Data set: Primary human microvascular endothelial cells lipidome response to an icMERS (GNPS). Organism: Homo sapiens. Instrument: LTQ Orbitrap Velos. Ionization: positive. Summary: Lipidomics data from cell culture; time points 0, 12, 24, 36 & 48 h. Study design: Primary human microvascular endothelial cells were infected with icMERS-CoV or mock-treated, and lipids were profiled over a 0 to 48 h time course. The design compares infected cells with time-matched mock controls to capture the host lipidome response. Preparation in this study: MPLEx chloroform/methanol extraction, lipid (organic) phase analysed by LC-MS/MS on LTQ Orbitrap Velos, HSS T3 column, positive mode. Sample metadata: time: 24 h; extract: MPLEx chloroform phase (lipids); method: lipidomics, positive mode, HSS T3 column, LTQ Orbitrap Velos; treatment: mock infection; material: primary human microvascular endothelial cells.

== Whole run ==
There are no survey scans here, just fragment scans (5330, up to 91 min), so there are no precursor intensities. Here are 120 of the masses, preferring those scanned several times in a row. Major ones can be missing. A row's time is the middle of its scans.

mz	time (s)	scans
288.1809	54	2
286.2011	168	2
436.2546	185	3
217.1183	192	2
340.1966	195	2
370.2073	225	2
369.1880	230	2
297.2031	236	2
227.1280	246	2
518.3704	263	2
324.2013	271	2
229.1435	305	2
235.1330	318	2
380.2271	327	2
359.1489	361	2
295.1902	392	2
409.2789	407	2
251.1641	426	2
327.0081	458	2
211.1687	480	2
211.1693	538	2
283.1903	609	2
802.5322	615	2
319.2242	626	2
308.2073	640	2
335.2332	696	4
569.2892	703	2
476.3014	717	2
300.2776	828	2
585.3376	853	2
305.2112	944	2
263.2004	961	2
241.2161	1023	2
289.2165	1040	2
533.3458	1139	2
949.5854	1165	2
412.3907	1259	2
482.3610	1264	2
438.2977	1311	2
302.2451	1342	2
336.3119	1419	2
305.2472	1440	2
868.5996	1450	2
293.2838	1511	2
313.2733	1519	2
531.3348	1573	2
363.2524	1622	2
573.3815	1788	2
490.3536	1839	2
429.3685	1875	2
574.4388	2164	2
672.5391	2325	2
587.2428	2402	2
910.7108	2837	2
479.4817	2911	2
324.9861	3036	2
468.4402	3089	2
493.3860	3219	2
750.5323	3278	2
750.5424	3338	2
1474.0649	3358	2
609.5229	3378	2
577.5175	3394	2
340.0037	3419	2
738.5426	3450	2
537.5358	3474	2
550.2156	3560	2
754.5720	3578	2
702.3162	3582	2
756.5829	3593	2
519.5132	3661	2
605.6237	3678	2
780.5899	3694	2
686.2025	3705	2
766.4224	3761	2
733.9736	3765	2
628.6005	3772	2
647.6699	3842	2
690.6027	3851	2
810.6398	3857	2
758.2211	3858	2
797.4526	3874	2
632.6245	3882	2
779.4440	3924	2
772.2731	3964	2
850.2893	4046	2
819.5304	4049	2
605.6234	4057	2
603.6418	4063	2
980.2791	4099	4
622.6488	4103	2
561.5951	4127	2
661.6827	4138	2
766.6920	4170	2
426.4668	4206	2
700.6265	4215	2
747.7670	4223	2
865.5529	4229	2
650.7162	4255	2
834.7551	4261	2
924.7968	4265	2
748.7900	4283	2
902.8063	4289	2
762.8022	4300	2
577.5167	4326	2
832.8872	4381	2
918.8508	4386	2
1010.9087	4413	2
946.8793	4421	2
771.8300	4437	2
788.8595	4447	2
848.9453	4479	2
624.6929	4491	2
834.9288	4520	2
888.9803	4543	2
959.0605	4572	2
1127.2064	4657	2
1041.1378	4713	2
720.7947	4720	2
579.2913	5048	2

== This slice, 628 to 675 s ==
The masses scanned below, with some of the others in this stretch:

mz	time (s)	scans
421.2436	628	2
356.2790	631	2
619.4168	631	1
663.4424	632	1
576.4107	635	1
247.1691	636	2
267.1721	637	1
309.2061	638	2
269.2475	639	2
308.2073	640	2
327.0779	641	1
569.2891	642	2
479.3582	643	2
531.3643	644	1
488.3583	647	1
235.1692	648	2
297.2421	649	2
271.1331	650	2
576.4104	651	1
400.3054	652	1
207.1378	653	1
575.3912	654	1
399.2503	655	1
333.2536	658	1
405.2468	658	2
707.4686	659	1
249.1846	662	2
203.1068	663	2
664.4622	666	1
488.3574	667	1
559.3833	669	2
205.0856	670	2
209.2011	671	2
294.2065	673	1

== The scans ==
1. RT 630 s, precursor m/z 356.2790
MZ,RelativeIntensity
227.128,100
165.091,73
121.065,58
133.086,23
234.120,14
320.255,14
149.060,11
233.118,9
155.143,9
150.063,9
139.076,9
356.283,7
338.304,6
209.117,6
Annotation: C20H38NO4+; most likely C20H34O4 as [M+NH4]+. No structure assigned.
Peak formulas, by exact mass: 121.065: C8H9O+; 139.076: C8H11O2+; 149.060: C9H9O2+; 155.143: C10H19O+; 165.091: C10H13O2+; 227.128: C12H19O4+; 356.283: C20H38NO4+ (precursor)
Structure candidates for C20H34O4 [M+NH4]+, most likely first: CC(C)(C)CC(C)(C)c1ccc(OCCOCCOCCO)cc1 (32%); 2-[2-(2-octoxyethoxy)ethoxy]ethoxybenzene, CCCCCCCCOCCOCCOCCOc1ccccc1 (5%); not listed (63%)

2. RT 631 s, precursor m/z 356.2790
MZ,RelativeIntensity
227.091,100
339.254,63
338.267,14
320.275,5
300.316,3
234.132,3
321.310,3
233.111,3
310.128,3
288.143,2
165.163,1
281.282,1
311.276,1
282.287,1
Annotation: Tentative composition C20H38NO4+. Much of the strong signal is not assigned to this ion.

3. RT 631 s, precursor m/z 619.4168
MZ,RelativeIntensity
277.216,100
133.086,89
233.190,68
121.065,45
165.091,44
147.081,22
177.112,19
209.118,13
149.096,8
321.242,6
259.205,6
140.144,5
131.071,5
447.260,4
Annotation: Small ions: 165.091 C10H13O2+, 149.096 C10H13O+, 140.144 C9H18N+, 133.086 C6H13O3+, 121.065 C8H9O+. Formula candidates: C31H59N2O10+ 0.27. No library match.

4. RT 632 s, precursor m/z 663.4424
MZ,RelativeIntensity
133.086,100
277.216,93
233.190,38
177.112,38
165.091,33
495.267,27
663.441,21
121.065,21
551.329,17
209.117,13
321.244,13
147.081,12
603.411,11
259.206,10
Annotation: Small ions: 165.091 C10H13O2+, 133.086 C6H13O3+, 121.065 C8H9O+. Formula candidates: C33H63N2O11+ 0.18. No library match.

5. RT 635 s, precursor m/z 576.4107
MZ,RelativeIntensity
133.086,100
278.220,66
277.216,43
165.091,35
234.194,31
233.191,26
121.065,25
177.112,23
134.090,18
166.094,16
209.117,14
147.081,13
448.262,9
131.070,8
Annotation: [M+NH4]+ of C30H54O9; a weak lead is Anapoe-X-114, CC(C)(C)CC(C)(C)c1ccc(OCCOCCOCCOCCOCCOCCOCCOCCO)cc1 or something close to it.
Peak formulas, by exact mass: 121.065: C8H9O+; 131.070: C6H11O3+; 133.086: C6H13O3+; 147.081: C10H11O+; 165.091: C10H13O2+; 177.112: C8H17O4+; 209.117: C12H17O3+; 233.191: C16H25O+; 277.216: C18H29O2+
Structure candidates for C30H54O9 [M+NH4]+, most likely first: Anapoe-X-114, CC(C)(C)CC(C)(C)c1ccc(OCCOCCOCCOCCOCCOCCOCCOCCO)cc1 (47%); CCCCCCCCc1ccc(OCCOCCOCCOCCOCCOCCOCCOCCO)cc1 (8%); not listed (45%)

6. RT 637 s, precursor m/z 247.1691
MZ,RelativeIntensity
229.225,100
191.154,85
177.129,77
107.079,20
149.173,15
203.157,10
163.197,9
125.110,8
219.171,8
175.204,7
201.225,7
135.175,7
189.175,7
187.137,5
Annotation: Ion formula C16H23O2+; adduct and structure open. This scan alone may not settle the call. Much of the strong signal is not assigned to this ion.

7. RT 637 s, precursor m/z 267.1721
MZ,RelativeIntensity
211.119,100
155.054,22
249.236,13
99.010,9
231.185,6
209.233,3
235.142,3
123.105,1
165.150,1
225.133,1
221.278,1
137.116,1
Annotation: Ion formula C12H28O4P+; adduct and structure open. This scan alone may not settle the call. Much of the strong signal is not assigned to this ion.

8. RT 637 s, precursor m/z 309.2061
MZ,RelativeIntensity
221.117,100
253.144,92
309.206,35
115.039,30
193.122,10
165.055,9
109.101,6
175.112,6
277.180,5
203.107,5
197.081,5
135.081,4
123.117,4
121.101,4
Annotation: Ion formula C18H29O4+; adduct and structure open.
Peak formulas, by exact mass: 109.101: C8H13+; 115.039: C5H7O3+; 135.081: C9H11O+; 165.055: C9H9O3+; 175.112: C12H15O+; 193.122: C12H17O2+; 197.081: C10H13O4+; 221.117: C13H17O3+ loss of C5H12O; 253.144: C14H21O4+ loss of C4H8; 277.180: C17H25O3+ loss of CH4O; 309.206: C18H29O4+ (precursor)

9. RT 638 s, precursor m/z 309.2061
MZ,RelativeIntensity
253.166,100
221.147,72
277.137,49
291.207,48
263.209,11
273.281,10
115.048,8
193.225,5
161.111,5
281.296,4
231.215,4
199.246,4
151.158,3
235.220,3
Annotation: Ion formula C18H29O4+; adduct and structure open. This scan alone may not settle the call. Much of the strong signal is not assigned to this ion.

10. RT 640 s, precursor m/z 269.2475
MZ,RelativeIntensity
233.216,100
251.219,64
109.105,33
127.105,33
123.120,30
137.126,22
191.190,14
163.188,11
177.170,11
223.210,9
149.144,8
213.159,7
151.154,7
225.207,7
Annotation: Ion formula C17H33O2+; adduct and structure open. This scan alone may not settle the call. Much of the strong signal is not assigned to this ion.

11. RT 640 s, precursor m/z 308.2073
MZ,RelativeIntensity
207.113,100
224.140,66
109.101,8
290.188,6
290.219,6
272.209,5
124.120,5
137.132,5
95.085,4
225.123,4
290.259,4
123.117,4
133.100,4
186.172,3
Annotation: Formula: undetermined. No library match.

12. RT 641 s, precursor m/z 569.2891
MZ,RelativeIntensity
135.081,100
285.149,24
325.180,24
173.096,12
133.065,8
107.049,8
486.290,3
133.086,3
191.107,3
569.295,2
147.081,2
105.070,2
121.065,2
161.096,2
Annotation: [M+H]+ of C36H40O6; a weak lead is CC(C)(c1ccc(O)cc1)c1ccc(OCC(O)COc2ccc(C(C)(C)c3ccc(OCC4CO4)cc3)cc2)cc1 or something close to it.
Peak formulas, by exact mass: 107.049: C7H7O+; 133.065: C9H9O+; 135.081: C9H11O+; 173.096: C12H13O+; 285.149: C18H21O3+; 325.180: C21H25O3+; 569.295: C36H41O6+ (precursor)

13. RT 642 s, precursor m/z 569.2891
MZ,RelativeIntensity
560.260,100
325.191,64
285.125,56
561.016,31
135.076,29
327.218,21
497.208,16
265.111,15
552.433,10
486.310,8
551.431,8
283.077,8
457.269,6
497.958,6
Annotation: Tentative composition C36H41O6+. This scan alone may not settle the call. Much of the strong signal is not assigned to this ion.

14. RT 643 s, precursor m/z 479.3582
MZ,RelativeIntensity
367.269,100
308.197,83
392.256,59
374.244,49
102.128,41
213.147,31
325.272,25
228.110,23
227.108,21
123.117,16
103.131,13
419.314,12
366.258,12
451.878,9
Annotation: Tentative composition C26H47N4O4+.
Peak formulas, by exact mass: 102.128: C6H16N+; 123.117: C9H15+; 228.110: C10H16N2O4+•; 308.197: C16H26N3O3+; 392.256: C21H34N3O4+ loss of C5H13N; 419.314: C24H41N3O3+•

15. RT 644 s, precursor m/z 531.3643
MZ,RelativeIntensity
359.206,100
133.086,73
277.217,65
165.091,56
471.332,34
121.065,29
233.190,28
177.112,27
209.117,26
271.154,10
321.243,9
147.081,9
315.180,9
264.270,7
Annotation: Tentative composition C27H51N2O8+.
Peak formulas, by exact mass: 121.065: C8H9O+; 147.081: C10H11O+; 165.091: C10H13O2+; 209.117: C12H17O3+; 233.190: C16H25O+; 271.154: C14H23O5+; 277.217: C18H29O2+; 315.180: C16H27O6+; 321.243: C20H33O3+; 359.206: C18H31O7+; 471.332: C26H47O7+ loss of CH4N2O
Structure candidates for C27H47NO8 [M+NH4]+, most likely first: CC(C)(C)CC(C)(C)c1ccc(OCCOCCOCCOCCOCCOCCOC(N)=O)cc1 (in silico) (20%); not listed (80%)

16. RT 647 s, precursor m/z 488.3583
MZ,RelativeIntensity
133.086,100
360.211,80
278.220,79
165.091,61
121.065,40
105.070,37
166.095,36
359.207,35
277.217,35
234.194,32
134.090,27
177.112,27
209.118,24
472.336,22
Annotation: Tentatively CC(C)(C)CC(C)(C)c1ccc(OCCOCCOCCOCCOCCOCCO)cc1 (C26H46O7, [M+NH4]+).

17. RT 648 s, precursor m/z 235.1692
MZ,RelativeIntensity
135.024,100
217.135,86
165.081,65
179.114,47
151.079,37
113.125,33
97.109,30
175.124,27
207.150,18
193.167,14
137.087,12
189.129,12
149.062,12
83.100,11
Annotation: Ion formula C15H23O2+; adduct and structure open. This scan alone may not settle the call. Much of the strong signal is not assigned to this ion.

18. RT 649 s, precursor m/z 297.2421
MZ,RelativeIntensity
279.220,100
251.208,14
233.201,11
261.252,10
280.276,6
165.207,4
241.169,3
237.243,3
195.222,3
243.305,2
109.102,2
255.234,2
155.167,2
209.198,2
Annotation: Ion formula C18H33O3+; adduct and structure open. This scan alone may not settle the call. Much of the strong signal is not assigned to this ion.

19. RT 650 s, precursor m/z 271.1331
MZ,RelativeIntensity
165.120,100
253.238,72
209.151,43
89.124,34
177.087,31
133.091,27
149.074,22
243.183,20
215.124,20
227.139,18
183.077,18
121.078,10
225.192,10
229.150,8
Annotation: Ion formula C17H19O3+; adduct and structure open. This scan alone may not settle the call. Much of the strong signal is not assigned to this ion.

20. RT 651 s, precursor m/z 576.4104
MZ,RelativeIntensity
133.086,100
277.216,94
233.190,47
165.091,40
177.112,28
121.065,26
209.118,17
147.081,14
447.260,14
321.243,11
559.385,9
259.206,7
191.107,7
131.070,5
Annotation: Tentatively Anapoe-X-114, CC(C)(C)CC(C)(C)c1ccc(OCCOCCOCCOCCOCCOCCOCCOCCO)cc1 (C30H54O9, [M+NH4]+). Class: Benzene and substituted derivatives.
Peak formulas, by exact mass: 121.065: C8H9O+; 131.070: C6H11O3+; 133.086: C6H13O3+; 147.081: C10H11O+; 165.091: C10H13O2+; 177.112: C8H17O4+; 191.107: C12H15O2+; 209.118: C12H17O3+; 233.190: C16H25O+; 259.206: C18H27O+; 277.216: C18H29O2+; 447.260: C22H39O9+; 559.385: C30H55O9+ loss of NH3
Structure candidates for C30H54O9 [M+NH4]+, most likely first: Anapoe-X-114, CC(C)(C)CC(C)(C)c1ccc(OCCOCCOCCOCCOCCOCCOCCOCCO)cc1 (61%); not listed (39%)

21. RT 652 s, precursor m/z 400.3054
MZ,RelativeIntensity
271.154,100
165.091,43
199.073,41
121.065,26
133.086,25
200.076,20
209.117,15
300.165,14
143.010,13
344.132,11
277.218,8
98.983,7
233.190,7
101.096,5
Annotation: Tentatively Triton X-45(n=4), CC(C)(C)CC(C)(C)c1ccc(OCCOCCOCCOCCO)cc1 (C22H38O5, [M+NH4]+). Class: Benzene and substituted derivatives.
Peak formulas, by exact mass: 101.096: C6H13O+; 121.065: C8H9O+; 165.091: C10H13O2+; 209.117: C12H17O3+; 271.154: C14H23O5+
Structure candidates for C22H38O5 [M+NH4]+, most likely first: Triton X-45(n=4), CC(C)(C)CC(C)(C)c1ccc(OCCOCCOCCOCCO)cc1 (70%); not listed (30%)

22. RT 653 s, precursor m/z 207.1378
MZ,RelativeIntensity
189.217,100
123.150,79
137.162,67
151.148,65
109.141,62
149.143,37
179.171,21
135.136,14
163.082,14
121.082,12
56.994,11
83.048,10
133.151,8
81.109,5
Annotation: Tentative composition C13H19O2+. This scan alone may not settle the call. Much of the strong signal is not assigned to this ion.

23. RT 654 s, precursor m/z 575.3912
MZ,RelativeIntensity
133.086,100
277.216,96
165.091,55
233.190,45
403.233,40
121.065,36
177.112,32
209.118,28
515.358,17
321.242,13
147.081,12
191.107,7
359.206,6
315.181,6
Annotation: Small ions: 165.091 C10H13O2+, 133.086 C6H13O3+, 121.065 C8H9O+. Formula candidates: C29H55N2O9+ 0.16. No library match.

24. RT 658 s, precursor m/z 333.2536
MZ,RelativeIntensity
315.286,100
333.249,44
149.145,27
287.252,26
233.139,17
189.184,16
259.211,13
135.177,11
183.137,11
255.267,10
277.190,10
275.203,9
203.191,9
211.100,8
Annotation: Tentative composition C20H33N2O2+. This scan alone may not settle the call. Much of the strong signal is not assigned to this ion.

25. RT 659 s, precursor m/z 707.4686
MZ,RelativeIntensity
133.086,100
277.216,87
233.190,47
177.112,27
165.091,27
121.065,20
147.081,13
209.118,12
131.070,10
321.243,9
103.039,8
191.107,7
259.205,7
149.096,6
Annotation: Small ions: 165.091 C10H13O2+, 149.096 C10H13O+, 133.086 C6H13O3+, 131.070 C6H11O3+, 121.065 C8H9O+, 103.039 C4H7O3+. Formula candidates: C35H67N2O12+ 0.32. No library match.

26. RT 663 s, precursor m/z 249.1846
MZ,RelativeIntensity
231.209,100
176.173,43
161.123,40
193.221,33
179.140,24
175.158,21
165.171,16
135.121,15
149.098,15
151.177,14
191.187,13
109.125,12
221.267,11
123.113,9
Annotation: Ion formula C16H25O2+; adduct and structure open. This scan alone may not settle the call. Much of the strong signal is not assigned to this ion.

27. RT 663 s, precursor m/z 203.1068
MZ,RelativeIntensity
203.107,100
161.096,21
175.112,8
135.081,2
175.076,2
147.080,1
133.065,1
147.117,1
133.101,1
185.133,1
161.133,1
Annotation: Ion formula C13H15O2+; adduct and structure open.
Peak formulas, by exact mass: 133.065: C9H9O+ loss of C4H6O; 135.081: C9H11O+ loss of C4H4O; 147.080: C10H11O+ loss of C3H4O; 161.096: C11H13O+ loss of C2H2O; 175.076: C11H11O2+ loss of C2H4; 175.112: C12H15O+ loss of CO; 203.107: C13H15O2+ (precursor)

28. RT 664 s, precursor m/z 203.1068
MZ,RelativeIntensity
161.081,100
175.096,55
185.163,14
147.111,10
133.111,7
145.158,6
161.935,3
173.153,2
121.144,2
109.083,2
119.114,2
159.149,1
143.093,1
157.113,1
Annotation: Ion formula C13H15O2+; adduct and structure open. This scan alone may not settle the call. Much of the strong signal is not assigned to this ion.

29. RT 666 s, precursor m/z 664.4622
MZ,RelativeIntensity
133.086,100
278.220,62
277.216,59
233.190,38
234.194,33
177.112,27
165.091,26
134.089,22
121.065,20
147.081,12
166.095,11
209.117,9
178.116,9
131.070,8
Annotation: [M+NH4]+ of C34H62O11; a weak lead is Oxtoxynol-10, CC(C)(C)CC(C)(C)c1ccc(OCCOCCOCCOCCOCCOCCOCCOCCOCCOCCO)cc1 or something close to it.
Peak formulas, by exact mass: 121.065: C8H9O+; 131.070: C6H11O3+; 133.086: C6H13O3+; 147.081: C10H11O+; 165.091: C10H13O2+; 177.112: C8H17O4+; 209.117: C12H17O3+; 233.190: C16H25O+; 277.216: C18H29O2+
Structure candidates for C34H62O11 [M+NH4]+, most likely first: Oxtoxynol-10, CC(C)(C)CC(C)(C)c1ccc(OCCOCCOCCOCCOCCOCCOCCOCCOCCOCCO)cc1 (36%); CCCCCCCCc1ccc(OCCOCCOCCOCCOCCOCCOCCOCCOCCOCCO)cc1 (8%); CCCCCC(C)(C)c1ccc(OCCOCCOCCOCCOCCOCCOCCOCCOCCOCCO)cc1 (5%); not listed (51%)

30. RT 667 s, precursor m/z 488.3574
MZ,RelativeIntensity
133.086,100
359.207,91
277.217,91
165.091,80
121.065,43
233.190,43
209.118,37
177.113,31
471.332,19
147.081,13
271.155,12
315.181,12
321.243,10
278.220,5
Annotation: [M+NH4]+ of C26H46O7, probably CC(C)(C)CC(C)(C)c1ccc(OCCOCCOCCOCCOCCOCCO)cc1.
Peak formulas, by exact mass: 121.065: C8H9O+; 147.081: C10H11O+; 165.091: C10H13O2+; 209.118: C12H17O3+; 233.190: C16H25O+ from *CCOc1ccc(C(C)(C)CC(C)(C)C)cc1; 271.155: C14H23O5+; 315.181: C16H27O6+; 359.207: C18H31O7+ from *c1ccc(OCCOCCOCCOCCOCCOCCO)cc1; 471.332: C26H47O7+ loss of NH3
Structure candidates for C26H46O7 [M+NH4]+, most likely first: CC(C)(C)CC(C)(C)c1ccc(OCCOCCOCCOCCOCCOCCO)cc1 (73%); not listed (27%)

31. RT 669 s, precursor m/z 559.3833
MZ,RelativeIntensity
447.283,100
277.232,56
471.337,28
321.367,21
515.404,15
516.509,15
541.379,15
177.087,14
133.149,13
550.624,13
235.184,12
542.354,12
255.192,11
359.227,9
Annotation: Ion formula C30H55O9+; adduct and structure open. This scan alone may not settle the call. Much of the strong signal is not assigned to this ion.

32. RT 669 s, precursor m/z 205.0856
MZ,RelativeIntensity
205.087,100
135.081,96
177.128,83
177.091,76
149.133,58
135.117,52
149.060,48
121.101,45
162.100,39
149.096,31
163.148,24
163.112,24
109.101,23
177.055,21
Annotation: Tentative composition C12H13O3+.
Peak formulas, by exact mass: 121.101: C9H13+ loss of C3O3; 135.081: C9H11O+ loss of C3H2O2; 149.060: C9H9O2+ loss of C3H4O; 149.096: C10H13O+ loss of C2O2; 177.055: C10H9O3+ loss of C2H4; 177.091: C11H13O2+ loss of CO; 205.087: C12H13O3+ (precursor)

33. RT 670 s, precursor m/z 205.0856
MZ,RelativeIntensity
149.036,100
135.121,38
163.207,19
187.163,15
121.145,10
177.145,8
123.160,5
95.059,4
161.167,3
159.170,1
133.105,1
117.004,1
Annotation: Tentative composition C12H13O3+. This scan alone may not settle the call. Much of the strong signal is not assigned to this ion.

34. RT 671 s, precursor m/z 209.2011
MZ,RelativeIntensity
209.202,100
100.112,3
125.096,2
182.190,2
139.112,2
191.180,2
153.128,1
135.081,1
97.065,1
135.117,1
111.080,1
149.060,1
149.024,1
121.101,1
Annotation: C13H25N2+; most likely C13H24N2 as [M+H]+. No structure assigned.

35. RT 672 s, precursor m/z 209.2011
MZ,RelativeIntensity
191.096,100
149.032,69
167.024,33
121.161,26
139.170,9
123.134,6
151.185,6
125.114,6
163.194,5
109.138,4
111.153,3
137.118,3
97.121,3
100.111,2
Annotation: Tentative composition C13H25N2+. This scan alone may not settle the call. Much of the strong signal is not assigned to this ion.

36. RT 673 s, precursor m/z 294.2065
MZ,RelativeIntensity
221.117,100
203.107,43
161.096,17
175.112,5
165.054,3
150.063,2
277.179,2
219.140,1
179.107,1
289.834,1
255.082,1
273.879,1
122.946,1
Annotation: Ion formula C17H28NO3+; adduct and structure open.
Peak formulas, by exact mass: 161.096: C11H13O+; 175.112: C12H15O+; 221.117: C13H17O3+ loss of C4H11N

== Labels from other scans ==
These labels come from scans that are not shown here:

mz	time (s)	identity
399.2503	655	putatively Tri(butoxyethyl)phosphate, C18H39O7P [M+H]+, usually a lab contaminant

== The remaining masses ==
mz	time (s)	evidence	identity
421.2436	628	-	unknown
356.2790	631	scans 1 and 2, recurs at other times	probably C20H34O4 [M+NH4]+ (perhaps background, or a peak's tail)
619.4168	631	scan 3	unknown
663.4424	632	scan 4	unknown
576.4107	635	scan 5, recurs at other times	tentatively Anapoe-X-114 or an isomer, C30H54O9 [M+NH4]+, usually a lab contaminant (perhaps background, or a peak's tail)
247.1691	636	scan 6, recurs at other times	probably C16H23O2+ (the spectrum may be mixed) (perhaps background, or a peak's tail)
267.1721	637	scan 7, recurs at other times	probably C12H28O4P+ (the spectrum may be mixed) (perhaps background, or a peak's tail)
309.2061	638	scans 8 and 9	C18H29O4+
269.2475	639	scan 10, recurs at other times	probably C17H33O2+ (the spectrum may be mixed) (perhaps background, or a peak's tail)
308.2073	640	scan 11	unknown
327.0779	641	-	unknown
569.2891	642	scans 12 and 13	tentatively CC(C)(c1ccc(O)cc1)c1ccc(OCC(O)COc2ccc(C(C)(C)c3ccc(OCC4CO4)cc3)cc2)cc1 or an isomer, C36H40O6 [M+H]+, usually a lab contaminant
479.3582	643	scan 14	tentatively C26H47N4O4+
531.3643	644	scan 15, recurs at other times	tentatively C27H51N2O8+ (perhaps background, or a peak's tail)
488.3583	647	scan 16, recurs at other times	tentatively CC(C)(C)CC(C)(C)c1ccc(OCCOCCOCCOCCOCCOCCO)cc1, C26H46O7 [M+NH4]+, usually a lab contaminant (perhaps background, or a peak's tail)
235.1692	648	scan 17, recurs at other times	probably C15H23O2+ (the spectrum may be mixed) (perhaps background, or a peak's tail)
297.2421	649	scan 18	probably C18H33O3+ (the spectrum may be mixed)
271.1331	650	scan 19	probably C17H19O3+ (the spectrum may be mixed)
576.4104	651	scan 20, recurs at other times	tentatively Anapoe-X-114, C30H54O9 [M+NH4]+, usually a lab contaminant (perhaps background, or a peak's tail)
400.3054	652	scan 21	tentatively Triton X-45(n=4), C22H38O5 [M+NH4]+, usually a lab contaminant
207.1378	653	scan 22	tentatively C13H19O2+ (the spectrum may be mixed)
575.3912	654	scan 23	unknown
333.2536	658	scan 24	tentatively C20H33N2O2+ (the spectrum may be mixed)
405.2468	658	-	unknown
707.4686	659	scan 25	unknown
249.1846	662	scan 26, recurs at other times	probably C16H25O2+ (the spectrum may be mixed) (perhaps background, or a peak's tail)
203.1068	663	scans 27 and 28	C13H15O2+
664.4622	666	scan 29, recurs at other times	tentatively Oxtoxynol-10 or an isomer, C34H62O11 [M+NH4]+, usually a lab contaminant (perhaps background, or a peak's tail)
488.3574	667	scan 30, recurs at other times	likely CC(C)(C)CC(C)(C)c1ccc(OCCOCCOCCOCCOCCOCCO)cc1, C26H46O7 [M+NH4]+, usually a lab contaminant (perhaps background, or a peak's tail)
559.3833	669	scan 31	probably C30H55O9+ (the spectrum may be mixed), in a PEG-type series, so probably a contaminant
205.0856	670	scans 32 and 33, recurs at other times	tentatively C12H13O3+ (perhaps background, or a peak's tail)
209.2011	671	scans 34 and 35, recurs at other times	probably C13H24N2 [M+H]+ (perhaps background, or a peak's tail)
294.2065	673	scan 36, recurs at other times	C17H28NO3+ (perhaps background, or a peak's tail)